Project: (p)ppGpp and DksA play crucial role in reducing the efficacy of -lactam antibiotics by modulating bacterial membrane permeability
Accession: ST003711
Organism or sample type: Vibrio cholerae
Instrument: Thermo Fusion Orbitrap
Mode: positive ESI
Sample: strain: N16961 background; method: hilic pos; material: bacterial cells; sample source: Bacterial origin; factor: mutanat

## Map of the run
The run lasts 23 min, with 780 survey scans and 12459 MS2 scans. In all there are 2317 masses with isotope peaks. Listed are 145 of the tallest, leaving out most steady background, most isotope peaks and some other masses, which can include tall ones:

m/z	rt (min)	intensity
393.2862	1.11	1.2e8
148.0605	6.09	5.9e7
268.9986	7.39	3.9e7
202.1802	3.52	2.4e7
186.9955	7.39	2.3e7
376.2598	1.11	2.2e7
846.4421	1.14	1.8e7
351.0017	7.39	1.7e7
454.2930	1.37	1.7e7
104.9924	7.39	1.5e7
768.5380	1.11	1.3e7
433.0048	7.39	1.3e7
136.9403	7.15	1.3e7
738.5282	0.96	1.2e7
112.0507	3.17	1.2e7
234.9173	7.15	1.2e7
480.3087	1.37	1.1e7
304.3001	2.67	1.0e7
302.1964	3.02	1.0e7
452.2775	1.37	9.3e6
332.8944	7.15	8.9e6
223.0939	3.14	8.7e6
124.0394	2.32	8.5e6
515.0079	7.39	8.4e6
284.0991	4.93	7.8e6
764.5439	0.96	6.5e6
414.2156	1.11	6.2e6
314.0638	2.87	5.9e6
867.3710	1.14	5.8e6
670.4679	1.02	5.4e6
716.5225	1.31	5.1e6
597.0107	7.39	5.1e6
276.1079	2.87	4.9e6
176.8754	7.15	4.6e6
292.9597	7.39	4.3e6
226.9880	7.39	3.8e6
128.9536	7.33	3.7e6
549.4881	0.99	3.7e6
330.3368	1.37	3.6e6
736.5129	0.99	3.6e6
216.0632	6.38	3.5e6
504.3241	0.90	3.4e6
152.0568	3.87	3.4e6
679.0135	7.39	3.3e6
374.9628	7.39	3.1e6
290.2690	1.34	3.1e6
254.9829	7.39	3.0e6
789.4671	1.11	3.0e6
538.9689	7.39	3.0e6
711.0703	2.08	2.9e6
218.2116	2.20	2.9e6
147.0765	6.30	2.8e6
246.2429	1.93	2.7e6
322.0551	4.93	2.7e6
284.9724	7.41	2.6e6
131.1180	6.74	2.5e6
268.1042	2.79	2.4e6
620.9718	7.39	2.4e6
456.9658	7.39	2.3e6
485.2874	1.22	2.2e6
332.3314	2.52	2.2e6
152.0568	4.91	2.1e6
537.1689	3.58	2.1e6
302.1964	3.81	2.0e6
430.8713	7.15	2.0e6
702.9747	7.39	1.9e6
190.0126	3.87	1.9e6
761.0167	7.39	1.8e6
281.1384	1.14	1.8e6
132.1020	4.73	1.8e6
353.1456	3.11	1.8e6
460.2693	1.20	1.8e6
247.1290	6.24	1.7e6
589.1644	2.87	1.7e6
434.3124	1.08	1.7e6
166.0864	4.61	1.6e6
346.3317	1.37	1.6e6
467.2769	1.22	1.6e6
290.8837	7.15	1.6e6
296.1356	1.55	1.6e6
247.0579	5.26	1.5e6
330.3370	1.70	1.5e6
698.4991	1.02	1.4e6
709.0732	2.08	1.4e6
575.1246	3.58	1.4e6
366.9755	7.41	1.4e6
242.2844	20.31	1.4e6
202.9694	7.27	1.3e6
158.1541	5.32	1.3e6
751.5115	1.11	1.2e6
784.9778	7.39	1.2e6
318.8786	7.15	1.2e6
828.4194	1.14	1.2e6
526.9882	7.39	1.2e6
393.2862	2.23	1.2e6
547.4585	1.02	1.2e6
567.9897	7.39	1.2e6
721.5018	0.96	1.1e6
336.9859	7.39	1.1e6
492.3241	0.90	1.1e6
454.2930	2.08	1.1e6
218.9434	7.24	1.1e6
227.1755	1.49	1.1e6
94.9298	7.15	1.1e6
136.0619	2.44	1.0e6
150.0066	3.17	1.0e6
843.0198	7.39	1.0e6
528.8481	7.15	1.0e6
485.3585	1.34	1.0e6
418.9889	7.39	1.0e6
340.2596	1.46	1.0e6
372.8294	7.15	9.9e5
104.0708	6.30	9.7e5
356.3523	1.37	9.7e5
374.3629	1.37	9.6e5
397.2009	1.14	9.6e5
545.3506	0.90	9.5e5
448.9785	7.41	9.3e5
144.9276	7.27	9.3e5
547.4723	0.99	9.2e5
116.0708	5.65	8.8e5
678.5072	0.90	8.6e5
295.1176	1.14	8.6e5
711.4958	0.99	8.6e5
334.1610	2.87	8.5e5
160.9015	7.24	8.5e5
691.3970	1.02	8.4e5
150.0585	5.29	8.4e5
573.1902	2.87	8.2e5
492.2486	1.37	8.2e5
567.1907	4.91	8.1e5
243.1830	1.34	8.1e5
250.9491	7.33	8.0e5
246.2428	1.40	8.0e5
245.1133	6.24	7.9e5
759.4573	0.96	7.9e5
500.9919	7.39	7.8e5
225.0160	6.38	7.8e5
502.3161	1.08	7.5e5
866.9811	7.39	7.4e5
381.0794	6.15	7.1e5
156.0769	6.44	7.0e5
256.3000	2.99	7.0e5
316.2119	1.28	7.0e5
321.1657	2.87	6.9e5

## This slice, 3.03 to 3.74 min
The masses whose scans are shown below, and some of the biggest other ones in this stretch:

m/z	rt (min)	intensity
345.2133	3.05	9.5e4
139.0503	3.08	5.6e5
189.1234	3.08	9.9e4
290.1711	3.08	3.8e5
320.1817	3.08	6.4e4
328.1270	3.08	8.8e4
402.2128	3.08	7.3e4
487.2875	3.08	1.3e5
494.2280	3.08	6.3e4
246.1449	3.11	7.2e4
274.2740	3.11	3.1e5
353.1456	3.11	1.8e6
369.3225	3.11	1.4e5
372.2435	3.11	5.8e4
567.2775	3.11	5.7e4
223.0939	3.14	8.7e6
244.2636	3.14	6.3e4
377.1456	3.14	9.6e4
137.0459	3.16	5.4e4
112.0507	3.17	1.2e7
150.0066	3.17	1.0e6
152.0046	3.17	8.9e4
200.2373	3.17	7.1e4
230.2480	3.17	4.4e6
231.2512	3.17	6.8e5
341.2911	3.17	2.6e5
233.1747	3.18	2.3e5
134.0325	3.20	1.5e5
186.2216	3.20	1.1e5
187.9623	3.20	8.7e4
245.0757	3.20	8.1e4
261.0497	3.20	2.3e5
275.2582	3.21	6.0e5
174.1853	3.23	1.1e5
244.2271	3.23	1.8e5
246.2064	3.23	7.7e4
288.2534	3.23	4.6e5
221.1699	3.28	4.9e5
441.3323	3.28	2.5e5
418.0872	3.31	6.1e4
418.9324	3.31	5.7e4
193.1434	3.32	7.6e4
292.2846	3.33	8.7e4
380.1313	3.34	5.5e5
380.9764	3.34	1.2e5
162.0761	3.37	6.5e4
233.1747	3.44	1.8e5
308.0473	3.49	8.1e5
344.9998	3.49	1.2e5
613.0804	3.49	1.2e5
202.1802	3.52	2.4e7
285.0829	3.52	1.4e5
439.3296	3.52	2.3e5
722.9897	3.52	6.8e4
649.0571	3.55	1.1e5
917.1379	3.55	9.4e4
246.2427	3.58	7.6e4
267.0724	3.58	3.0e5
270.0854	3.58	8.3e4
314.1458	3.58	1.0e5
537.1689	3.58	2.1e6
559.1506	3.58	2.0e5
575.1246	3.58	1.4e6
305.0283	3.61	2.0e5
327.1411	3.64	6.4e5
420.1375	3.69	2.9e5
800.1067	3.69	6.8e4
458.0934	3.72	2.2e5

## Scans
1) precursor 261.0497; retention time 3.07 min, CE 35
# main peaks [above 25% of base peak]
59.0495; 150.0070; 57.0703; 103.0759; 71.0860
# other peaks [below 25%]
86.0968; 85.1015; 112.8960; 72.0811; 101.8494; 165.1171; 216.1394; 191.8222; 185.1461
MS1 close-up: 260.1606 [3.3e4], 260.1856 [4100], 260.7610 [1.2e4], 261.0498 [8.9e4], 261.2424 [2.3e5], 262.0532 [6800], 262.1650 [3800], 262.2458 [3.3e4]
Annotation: Ion formula C8H10KN6O2+; adduct and structure open. This ion alone may not settle the call.
Assigned peaks: 57.0703 C4H9+ | 59.0495 C3H7O+ | 150.0070 C4H5KN3O+

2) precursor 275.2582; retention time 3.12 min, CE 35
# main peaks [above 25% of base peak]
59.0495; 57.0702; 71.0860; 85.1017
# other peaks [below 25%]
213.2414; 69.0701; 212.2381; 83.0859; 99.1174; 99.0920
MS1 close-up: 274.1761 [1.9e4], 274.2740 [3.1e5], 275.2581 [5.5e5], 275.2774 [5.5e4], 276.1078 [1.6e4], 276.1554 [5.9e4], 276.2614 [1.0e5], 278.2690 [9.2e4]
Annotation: Likely formula C16H34O3 ([M+H]+, ion C16H35O3+).
Assigned peaks: 57.0702 C4H9+ | 59.0495 C3H7O+ | 71.0860 C5H11+ | 85.1017 C6H13+
Possible structures for C16H34O3 [M+H]+ (probability): 1-(1-decoxypropan-2-yloxy)propan-2-ol, CCCCCCCCCCOCC(C)OCC(C)O, p=0.11 | CC(C)CCCC(C)CCOCC(C)OCC(C)O (in silico), p=0.08 | something else, p=0.81

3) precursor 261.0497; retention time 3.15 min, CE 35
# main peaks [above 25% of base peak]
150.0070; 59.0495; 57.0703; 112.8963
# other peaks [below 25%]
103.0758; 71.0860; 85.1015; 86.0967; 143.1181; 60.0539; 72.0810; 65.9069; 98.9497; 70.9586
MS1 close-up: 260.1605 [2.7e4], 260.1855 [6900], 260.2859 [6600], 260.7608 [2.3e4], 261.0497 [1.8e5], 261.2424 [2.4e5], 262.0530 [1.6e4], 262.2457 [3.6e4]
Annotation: Ion formula C8H10KN6O2+; adduct and structure open. This ion alone may not settle the call.
Assigned peaks: 57.0703 C4H9+ | 59.0495 C3H7O+ | 150.0070 C4H5KN3O+

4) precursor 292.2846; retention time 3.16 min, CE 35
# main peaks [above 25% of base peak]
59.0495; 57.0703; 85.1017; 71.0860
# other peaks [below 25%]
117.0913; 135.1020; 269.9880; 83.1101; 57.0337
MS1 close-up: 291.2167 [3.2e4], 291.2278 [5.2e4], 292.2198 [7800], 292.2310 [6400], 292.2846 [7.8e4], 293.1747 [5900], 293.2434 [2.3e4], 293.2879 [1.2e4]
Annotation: Likely formula C16H34O3 ([M+NH4]+, ion C16H38NO3+).
Assigned peaks: 57.0703 C4H9+ | 59.0495 C3H7O+ | 71.0860 C5H11+ | 85.1017 C6H13+ | 117.0913 C6H13O2+ | 135.1020 C6H15O3+

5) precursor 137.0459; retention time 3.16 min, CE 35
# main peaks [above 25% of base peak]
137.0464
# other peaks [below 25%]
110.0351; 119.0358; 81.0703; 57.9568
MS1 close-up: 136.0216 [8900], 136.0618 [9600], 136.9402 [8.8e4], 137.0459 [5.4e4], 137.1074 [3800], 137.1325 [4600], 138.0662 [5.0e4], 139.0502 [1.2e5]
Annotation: Likely formula C5H4N4O ([M+H]+, ion C5H5N4O+).
Assigned peaks: 110.0351 C4H4N3O+ loss of HCN | 119.0358 C5H3N4+ loss of H2O | 137.0464 C5H5N4O+ (precursor)
Possible structures for C5H4N4O [M+H]+ (probability): Allopurinol, Oc1ncnc2n[nH]cc12, p=0.45 | 9-hydroxypurine, On1cnc2cncnc21, p=0.20 | Hypoxanthine, Oc1ncnc2nc[nH]c12, p=0.19 | something else, p=0.16

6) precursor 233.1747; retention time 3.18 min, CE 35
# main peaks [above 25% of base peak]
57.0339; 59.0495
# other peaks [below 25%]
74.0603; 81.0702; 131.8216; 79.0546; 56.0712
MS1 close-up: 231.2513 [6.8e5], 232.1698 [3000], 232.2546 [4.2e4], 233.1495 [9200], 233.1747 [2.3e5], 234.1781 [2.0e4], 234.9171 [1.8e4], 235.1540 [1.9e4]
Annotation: Ion formula C12H25O4+; adduct and structure open.
Assigned peaks: 57.0339 C3H5O+ | 59.0495 C3H7O+ | 79.0546 C6H7+ | 81.0702 C6H9+
Possible structures (probability): C=CCOCC(C)OCC(C)OCC(C)O as [M+H]+, p=0.05 | Tetrapropylene glycol, CC(O)COC(C)COC(C)COC(C)CO as [M+H-H2O]+, p=0.05 | something else, p=0.90

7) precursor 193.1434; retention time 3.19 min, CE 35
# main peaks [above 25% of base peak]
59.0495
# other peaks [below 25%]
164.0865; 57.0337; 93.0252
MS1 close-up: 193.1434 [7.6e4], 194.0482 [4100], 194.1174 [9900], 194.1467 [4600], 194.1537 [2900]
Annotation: Ion formula C9H21O4+; adduct and structure open.
Assigned peaks: 57.0337 C3H5O+ | 59.0495 C3H7O+

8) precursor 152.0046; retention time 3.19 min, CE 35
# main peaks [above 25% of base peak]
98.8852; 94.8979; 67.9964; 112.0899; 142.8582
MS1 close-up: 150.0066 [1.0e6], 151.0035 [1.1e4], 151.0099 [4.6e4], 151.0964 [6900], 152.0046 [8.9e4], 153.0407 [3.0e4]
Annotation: Likely inorganic or metal-containing ion.

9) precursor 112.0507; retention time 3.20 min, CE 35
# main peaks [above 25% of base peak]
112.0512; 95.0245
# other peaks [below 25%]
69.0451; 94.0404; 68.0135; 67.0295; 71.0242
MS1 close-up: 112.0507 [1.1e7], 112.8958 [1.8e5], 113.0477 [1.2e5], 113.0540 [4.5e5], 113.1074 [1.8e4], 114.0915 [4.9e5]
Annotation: Putatively Cytosine (C4H5N3O, [M+H]+): c1(O)nccc(=N)[nH]1.
Assigned peaks: 67.0295 C3H3N2+ loss of CH3NO | 68.0135 C3H2NO+ loss of CH4N2 | 69.0451 C3H5N2+ loss of HNCO | 71.0242 C2H3N2O+ loss of C2H3N | 94.0404 C4H4N3+ loss of H2O | 95.0245 C4H3N2O+ loss of NH3 | 112.0512 C4H6N3O+ (precursor)

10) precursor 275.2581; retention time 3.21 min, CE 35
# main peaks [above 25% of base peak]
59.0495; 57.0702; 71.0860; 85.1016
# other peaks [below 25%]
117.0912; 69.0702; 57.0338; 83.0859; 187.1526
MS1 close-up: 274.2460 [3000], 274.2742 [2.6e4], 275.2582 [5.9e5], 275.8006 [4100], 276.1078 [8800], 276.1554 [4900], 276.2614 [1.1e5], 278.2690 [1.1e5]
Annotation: Likely formula C16H34O3 ([M+H]+, ion C16H35O3+).
Assigned peaks: 57.0702 C4H9+ | 59.0495 C3H7O+ | 71.0860 C5H11+ | 85.1016 C6H13+ | 117.0912 C6H13O2+
Possible structures for C16H34O3 [M+H]+ (probability): 1-(1-decoxypropan-2-yloxy)propan-2-ol, CCCCCCCCCCOCC(C)OCC(C)O, p=0.11 | CC(C)CCCC(C)CCOCC(C)OCC(C)O (in silico), p=0.08 | something else, p=0.81

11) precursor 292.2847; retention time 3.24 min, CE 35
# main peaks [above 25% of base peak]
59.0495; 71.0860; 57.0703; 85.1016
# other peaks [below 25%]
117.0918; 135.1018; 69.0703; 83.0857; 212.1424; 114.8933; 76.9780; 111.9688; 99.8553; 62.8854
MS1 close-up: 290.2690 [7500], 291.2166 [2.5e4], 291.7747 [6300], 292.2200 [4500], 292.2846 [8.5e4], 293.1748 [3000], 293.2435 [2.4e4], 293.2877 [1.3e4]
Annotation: Likely formula C16H34O3 ([M+NH4]+, ion C16H38NO3+).
Assigned peaks: 57.0703 C4H9+ | 59.0495 C3H7O+ | 69.0703 C5H9+ | 71.0860 C5H11+ | 83.0857 C6H11+ | 85.1016 C6H13+ | 117.0918 C6H13O2+ | 135.1018 C6H15O3+

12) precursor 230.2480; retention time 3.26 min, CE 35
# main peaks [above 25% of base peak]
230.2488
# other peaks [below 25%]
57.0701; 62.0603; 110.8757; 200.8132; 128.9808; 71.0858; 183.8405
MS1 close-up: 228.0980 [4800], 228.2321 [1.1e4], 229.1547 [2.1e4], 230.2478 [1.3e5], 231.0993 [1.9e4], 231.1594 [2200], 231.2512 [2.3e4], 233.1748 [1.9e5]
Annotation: Ion formula C14H32NO+; adduct and structure open.
Assigned peaks: 57.0701 C4H9+ | 62.0603 C2H8NO+ | 71.0858 C5H11+ | 230.2488 C14H32NO+ (precursor)
Possible structures for C14H31NO [M+H]+ (probability): 2-dodecoxyethanamine, CCCCCCCCCCCCOCCN, p=0.05 | 2-(10-methylundecoxy)ethanamine, CC(C)CCCCCCCCCOCCN, p=0.04 | 2-(dodecan-2-ylamino)ethanol, CCCCCCCCCCC(C)NCCO, p=0.04 | something else, p=0.87

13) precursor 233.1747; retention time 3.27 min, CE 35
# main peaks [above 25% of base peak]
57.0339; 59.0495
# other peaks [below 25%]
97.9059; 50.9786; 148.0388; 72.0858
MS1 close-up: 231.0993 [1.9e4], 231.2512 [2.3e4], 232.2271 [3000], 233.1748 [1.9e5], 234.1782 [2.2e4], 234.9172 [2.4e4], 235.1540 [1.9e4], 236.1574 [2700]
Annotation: Ion formula C12H25O4+; adduct and structure open.
Assigned peaks: 57.0339 C3H5O+ | 59.0495 C3H7O+
Possible structures (probability): Tetrapropylene glycol, CC(O)COC(C)COC(C)COC(C)CO as [M+H-H2O]+, p=0.04 | CC(O)COC(C)COCC(C)OCC(C)O as [M+H-H2O]+, p=0.03 | CC=COCC(C)OCC(C)OCC(C)O as [M+H]+, p=0.03 | something else, p=0.90

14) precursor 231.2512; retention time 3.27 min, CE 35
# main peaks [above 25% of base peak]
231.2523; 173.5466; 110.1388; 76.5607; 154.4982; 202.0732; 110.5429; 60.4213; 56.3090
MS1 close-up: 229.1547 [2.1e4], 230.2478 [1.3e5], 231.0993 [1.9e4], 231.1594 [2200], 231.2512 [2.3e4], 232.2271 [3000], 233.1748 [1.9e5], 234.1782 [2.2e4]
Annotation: Ion formula C14H32NO+; adduct and structure open. The selected precursor is its M+1 isotope peak.

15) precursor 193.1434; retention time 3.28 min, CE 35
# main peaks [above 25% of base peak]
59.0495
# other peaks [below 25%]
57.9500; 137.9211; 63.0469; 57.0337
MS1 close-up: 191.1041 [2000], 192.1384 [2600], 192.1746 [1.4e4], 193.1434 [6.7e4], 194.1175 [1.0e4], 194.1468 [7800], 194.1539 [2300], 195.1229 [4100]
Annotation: Ion formula C9H21O4+; adduct and structure open.
Assigned peaks: 57.0337 C3H5O+ | 59.0495 C3H7O+
Possible structures for C9H20O4 [M+H]+ (probability): 2-[2-(2-hydroxypropoxy)propoxy]propan-1-ol, CC(O)COC(C)COC(C)CO, p=0.28 | CC(CO)OCCCOCCCO (in silico), p=0.04 | CCOCCC(OCC)OCCO (in silico), p=0.03 | something else, p=0.65

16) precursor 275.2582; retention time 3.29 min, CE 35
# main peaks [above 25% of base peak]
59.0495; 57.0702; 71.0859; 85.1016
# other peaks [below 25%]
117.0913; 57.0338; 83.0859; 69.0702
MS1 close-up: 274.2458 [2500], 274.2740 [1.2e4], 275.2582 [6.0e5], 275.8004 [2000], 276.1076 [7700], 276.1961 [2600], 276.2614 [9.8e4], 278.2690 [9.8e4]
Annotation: Likely formula C16H34O3 ([M+H]+, ion C16H35O3+).
Assigned peaks: 57.0702 C4H9+ | 59.0495 C3H7O+ | 71.0859 C5H11+ | 85.1016 C6H13+ | 117.0913 C6H13O2+
Possible structures for C16H34O3 [M+H]+ (probability): 1-(1-decoxypropan-2-yloxy)propan-2-ol, CCCCCCCCCCOCC(C)OCC(C)O, p=0.11 | CC(C)CCCC(C)CCOCC(C)OCC(C)O (in silico), p=0.08 | something else, p=0.81

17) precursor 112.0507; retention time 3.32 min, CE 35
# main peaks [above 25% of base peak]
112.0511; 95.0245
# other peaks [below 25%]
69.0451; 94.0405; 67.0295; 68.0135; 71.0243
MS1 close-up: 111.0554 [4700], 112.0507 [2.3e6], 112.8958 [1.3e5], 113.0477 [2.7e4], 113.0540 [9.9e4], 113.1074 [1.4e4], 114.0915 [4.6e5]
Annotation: Cytosine, C4H5N3O, [M+H]+, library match (level 2). SMILES c1cc(=N)[nH]c(O)n1.
Assigned peaks: 67.0295 C3H3N2+ loss of CH3NO | 68.0135 C3H2NO+ loss of CH4N2 | 69.0451 C3H5N2+ loss of HNCO | 71.0243 C2H3N2O+ loss of C2H3N | 94.0405 C4H4N3+ loss of H2O | 95.0245 C4H3N2O+ loss of NH3 | 112.0511 C4H6N3O+ (precursor)

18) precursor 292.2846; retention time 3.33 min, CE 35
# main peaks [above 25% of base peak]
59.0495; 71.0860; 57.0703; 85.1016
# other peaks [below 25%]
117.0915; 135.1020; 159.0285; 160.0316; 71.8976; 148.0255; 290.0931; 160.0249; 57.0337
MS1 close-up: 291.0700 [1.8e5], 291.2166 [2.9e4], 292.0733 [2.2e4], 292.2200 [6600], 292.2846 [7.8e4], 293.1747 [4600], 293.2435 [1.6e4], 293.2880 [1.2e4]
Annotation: Likely formula C16H34O3 ([M+NH4]+, ion C16H38NO3+).
Assigned peaks: 57.0703 C4H9+ | 59.0495 C3H7O+ | 71.0860 C5H11+ | 85.1016 C6H13+ | 117.0915 C6H13O2+ | 135.1020 C6H15O3+

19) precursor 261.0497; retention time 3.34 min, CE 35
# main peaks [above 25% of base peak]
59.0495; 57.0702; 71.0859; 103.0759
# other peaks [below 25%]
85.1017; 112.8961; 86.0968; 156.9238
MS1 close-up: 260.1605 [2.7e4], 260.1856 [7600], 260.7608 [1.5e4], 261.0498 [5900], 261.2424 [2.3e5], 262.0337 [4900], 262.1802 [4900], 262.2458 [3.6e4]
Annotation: Comes out with scan 9, and together they fit one molecule, C4H5N3O, as [M+H]+ there and [2M+K]+ here. So this ion is probably C8H10KN6O2+.
Assigned peaks: 57.0702 C4H9+ | 59.0495 C3H7O+

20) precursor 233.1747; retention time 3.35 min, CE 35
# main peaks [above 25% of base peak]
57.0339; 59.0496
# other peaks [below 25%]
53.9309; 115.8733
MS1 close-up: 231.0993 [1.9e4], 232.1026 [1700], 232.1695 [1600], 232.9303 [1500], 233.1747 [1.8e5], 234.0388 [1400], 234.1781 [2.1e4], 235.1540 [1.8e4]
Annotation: Ion formula C12H25O4+; adduct and structure open.
Assigned peaks: 57.0339 C3H5O+ | 59.0496 C3H7O+
Possible structures (probability): Tetrapropylene glycol, CC(O)COC(C)COC(C)COC(C)CO as [M+H-H2O]+, p=0.06 | 3-[3-(3-prop-2-enoxypropoxy)propoxy]propan-1-ol, C=CCOCCCOCCCOCCCO as [M+H]+, p=0.04 | CC=COC(C)COCC(C)OCC(C)O as [M+H]+ (in silico), p=0.03 | something else, p=0.87

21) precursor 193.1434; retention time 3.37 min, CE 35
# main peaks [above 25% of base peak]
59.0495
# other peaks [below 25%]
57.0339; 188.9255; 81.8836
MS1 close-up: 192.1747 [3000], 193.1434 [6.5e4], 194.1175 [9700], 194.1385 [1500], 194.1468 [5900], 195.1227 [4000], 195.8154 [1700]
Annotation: Ion formula C9H21O4+; adduct and structure open.
Assigned peaks: 57.0339 C3H5O+ | 59.0495 C3H7O+

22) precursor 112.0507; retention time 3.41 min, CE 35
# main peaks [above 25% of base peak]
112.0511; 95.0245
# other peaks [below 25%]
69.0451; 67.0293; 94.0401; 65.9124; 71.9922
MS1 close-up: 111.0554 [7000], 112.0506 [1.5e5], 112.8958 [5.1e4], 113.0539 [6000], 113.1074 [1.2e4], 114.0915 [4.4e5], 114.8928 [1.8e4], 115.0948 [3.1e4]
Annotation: Ion formula C4H6N3O+; adduct and structure open. May be an in-source fragment.
Assigned peaks: 67.0293 C3H3N2+ loss of CH3NO | 69.0451 C3H5N2+ loss of HNCO | 94.0401 C4H4N3+ loss of H2O | 95.0245 C4H3N2O+ loss of NH3 | 112.0511 C4H6N3O+ (precursor)

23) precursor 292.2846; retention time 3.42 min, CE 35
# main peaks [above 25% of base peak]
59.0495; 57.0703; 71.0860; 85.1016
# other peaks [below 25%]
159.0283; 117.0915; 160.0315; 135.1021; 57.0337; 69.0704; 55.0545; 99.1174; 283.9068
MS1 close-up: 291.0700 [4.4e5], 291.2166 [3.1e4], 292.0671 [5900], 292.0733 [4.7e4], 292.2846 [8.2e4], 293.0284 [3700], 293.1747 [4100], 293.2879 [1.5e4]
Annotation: Likely formula C16H34O3 ([M+NH4]+, ion C16H38NO3+).
Assigned peaks: 57.0703 C4H9+ | 59.0495 C3H7O+ | 71.0860 C5H11+ | 85.1016 C6H13+ | 117.0915 C6H13O2+ | 135.1021 C6H15O3+

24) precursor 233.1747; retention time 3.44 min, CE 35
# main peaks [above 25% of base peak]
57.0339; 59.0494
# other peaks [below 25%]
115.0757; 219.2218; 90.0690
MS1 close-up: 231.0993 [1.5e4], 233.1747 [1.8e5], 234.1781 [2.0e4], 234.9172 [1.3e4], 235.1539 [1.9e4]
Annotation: Likely formula C12H24O4 ([M+H]+, ion C12H25O4+).
Assigned peaks: 57.0339 C3H5O+ | 59.0494 C3H7O+ | 115.0757 C6H11O2+

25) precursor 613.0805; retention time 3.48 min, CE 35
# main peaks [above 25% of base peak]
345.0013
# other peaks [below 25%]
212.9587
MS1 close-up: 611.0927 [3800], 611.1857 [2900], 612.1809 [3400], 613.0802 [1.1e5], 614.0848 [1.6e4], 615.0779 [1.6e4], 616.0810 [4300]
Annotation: Candidate ion formulas, none certain: C21H26O19P+, score 0.20.

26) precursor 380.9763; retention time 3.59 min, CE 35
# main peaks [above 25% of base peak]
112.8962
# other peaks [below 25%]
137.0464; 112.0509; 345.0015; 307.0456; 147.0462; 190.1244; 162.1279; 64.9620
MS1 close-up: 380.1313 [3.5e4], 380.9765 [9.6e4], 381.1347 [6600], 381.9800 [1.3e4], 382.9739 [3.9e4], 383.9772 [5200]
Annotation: Likely inorganic or metal-containing ion. A better scan would help confirm this.

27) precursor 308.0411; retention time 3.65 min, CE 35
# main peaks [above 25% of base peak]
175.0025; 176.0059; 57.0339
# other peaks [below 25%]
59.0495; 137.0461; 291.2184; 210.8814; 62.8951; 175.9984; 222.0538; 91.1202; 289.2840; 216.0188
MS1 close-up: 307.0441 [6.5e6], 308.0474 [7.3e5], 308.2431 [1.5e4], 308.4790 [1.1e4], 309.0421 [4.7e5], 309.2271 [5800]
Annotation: No annotation. The spectrum may be mixed.

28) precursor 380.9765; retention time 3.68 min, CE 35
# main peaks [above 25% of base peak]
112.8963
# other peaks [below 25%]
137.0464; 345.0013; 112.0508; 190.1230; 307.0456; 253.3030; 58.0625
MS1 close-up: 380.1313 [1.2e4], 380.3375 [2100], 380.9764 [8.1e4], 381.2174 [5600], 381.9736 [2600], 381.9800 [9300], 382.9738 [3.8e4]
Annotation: Likely inorganic or metal-containing ion. A better scan would help confirm this.

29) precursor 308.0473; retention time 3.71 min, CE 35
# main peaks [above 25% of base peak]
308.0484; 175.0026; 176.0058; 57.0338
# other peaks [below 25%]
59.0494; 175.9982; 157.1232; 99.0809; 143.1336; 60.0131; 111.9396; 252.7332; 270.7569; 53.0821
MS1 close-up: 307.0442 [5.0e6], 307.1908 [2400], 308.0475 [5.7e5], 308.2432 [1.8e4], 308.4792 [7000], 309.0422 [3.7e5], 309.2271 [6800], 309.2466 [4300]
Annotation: Tentatively Inosine, O=c1nc[nH]c2c1ncn2C1OC(CO)C(O)C1O or a related isomer (C10H12N4O5, [M+K]+). The selected precursor is its M+1 isotope peak.

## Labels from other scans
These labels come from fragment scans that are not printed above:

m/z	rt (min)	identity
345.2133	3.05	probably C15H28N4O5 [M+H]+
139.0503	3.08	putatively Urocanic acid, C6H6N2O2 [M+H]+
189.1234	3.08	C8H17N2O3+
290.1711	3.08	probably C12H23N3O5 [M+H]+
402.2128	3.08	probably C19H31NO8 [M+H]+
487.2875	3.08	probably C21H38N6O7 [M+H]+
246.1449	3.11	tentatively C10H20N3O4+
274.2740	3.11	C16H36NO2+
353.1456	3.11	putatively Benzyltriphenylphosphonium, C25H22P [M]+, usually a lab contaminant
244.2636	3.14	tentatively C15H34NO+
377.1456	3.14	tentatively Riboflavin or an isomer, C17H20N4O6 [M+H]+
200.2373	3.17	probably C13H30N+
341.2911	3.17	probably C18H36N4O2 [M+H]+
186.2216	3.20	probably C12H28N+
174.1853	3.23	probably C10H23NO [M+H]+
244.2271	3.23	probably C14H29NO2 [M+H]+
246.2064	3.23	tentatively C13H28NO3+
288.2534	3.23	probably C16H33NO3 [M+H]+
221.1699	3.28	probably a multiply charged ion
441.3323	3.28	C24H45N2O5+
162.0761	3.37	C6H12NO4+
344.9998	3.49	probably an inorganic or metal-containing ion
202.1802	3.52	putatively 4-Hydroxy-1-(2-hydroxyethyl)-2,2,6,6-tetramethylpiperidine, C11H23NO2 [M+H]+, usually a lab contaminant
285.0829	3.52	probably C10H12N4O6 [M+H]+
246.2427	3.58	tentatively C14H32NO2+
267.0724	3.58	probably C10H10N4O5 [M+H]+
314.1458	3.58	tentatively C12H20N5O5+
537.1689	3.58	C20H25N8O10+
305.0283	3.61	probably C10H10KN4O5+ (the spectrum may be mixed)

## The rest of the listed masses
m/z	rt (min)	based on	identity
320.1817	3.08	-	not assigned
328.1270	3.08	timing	probably [M+K]+ of the molecule that gives 290.1711 (C12H23N3O5)
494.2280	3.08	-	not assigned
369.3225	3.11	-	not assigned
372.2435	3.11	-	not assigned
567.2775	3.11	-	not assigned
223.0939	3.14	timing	probably [2M+H]+ of the molecule that gives 112.0507 (putatively Cytosine)
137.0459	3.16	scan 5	probably C5H4N4O [M+H]+
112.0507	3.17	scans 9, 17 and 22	putatively Cytosine, C4H5N3O [M+H]+
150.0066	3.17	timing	probably [M+K]+ of the molecule that gives 112.0507 (putatively Cytosine)
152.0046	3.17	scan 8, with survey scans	probably an isotope peak of 150.0066
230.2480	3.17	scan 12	C14H32NO+
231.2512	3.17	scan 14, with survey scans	probably an isotope peak of 230.2480
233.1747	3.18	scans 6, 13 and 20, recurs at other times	C12H25O4+ (perhaps background, or a peak's tail)
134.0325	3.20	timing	probably [M+Na]+ of the molecule that gives 112.0507 (putatively Cytosine)
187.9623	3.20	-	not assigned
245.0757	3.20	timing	probably [2M+Na]+ of the molecule that gives 112.0507 (putatively Cytosine)
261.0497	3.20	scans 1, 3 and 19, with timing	probably [2M+K]+ of the molecule that gives 112.0507 (putatively Cytosine)
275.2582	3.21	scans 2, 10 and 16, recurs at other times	probably C16H34O3 [M+H]+ (perhaps background, or a peak's tail)
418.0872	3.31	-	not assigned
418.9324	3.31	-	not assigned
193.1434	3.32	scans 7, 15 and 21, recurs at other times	C9H21O4+ (perhaps background, or a peak's tail)
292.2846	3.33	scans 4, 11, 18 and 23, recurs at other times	probably C16H34O3 [M+NH4]+ (perhaps background, or a peak's tail)
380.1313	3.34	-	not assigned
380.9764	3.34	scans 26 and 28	probably an inorganic or metal-containing ion
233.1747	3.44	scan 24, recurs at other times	probably C12H24O4 [M+H]+ (perhaps background, or a peak's tail)
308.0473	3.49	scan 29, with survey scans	probably an isotope peak of 307.0440
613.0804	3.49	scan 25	not assigned
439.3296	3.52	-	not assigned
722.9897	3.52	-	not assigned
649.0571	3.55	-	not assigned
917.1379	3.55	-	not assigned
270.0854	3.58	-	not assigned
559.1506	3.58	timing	probably [M+Na]+ of the molecule that gives 537.1689 (C20H24N8O10)
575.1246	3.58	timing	probably [M+K]+ of the molecule that gives 537.1689 (C20H24N8O10)
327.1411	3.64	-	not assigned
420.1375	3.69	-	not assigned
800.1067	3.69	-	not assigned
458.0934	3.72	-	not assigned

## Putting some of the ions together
- At 3.08 min, 2 masses probably come from one molecule, C12H23N3O5: 290.1711 [M+H]+ and 328.1270 [M+K]+.
- At 3.17 min, 6 masses probably come from one molecule, putatively Cytosine (C4H5N3O): 112.0507 [M+H]+, 134.0325 [M+Na]+, 150.0066 [M+K]+, 223.0939 [2M+H]+, 245.0757 [2M+Na]+ and 261.0497 [2M+K]+.
- At 3.58 min, 3 masses probably come from one molecule, C20H24N8O10: 537.1689 [M+H]+, 559.1506 [M+Na]+ and 575.1246 [M+K]+.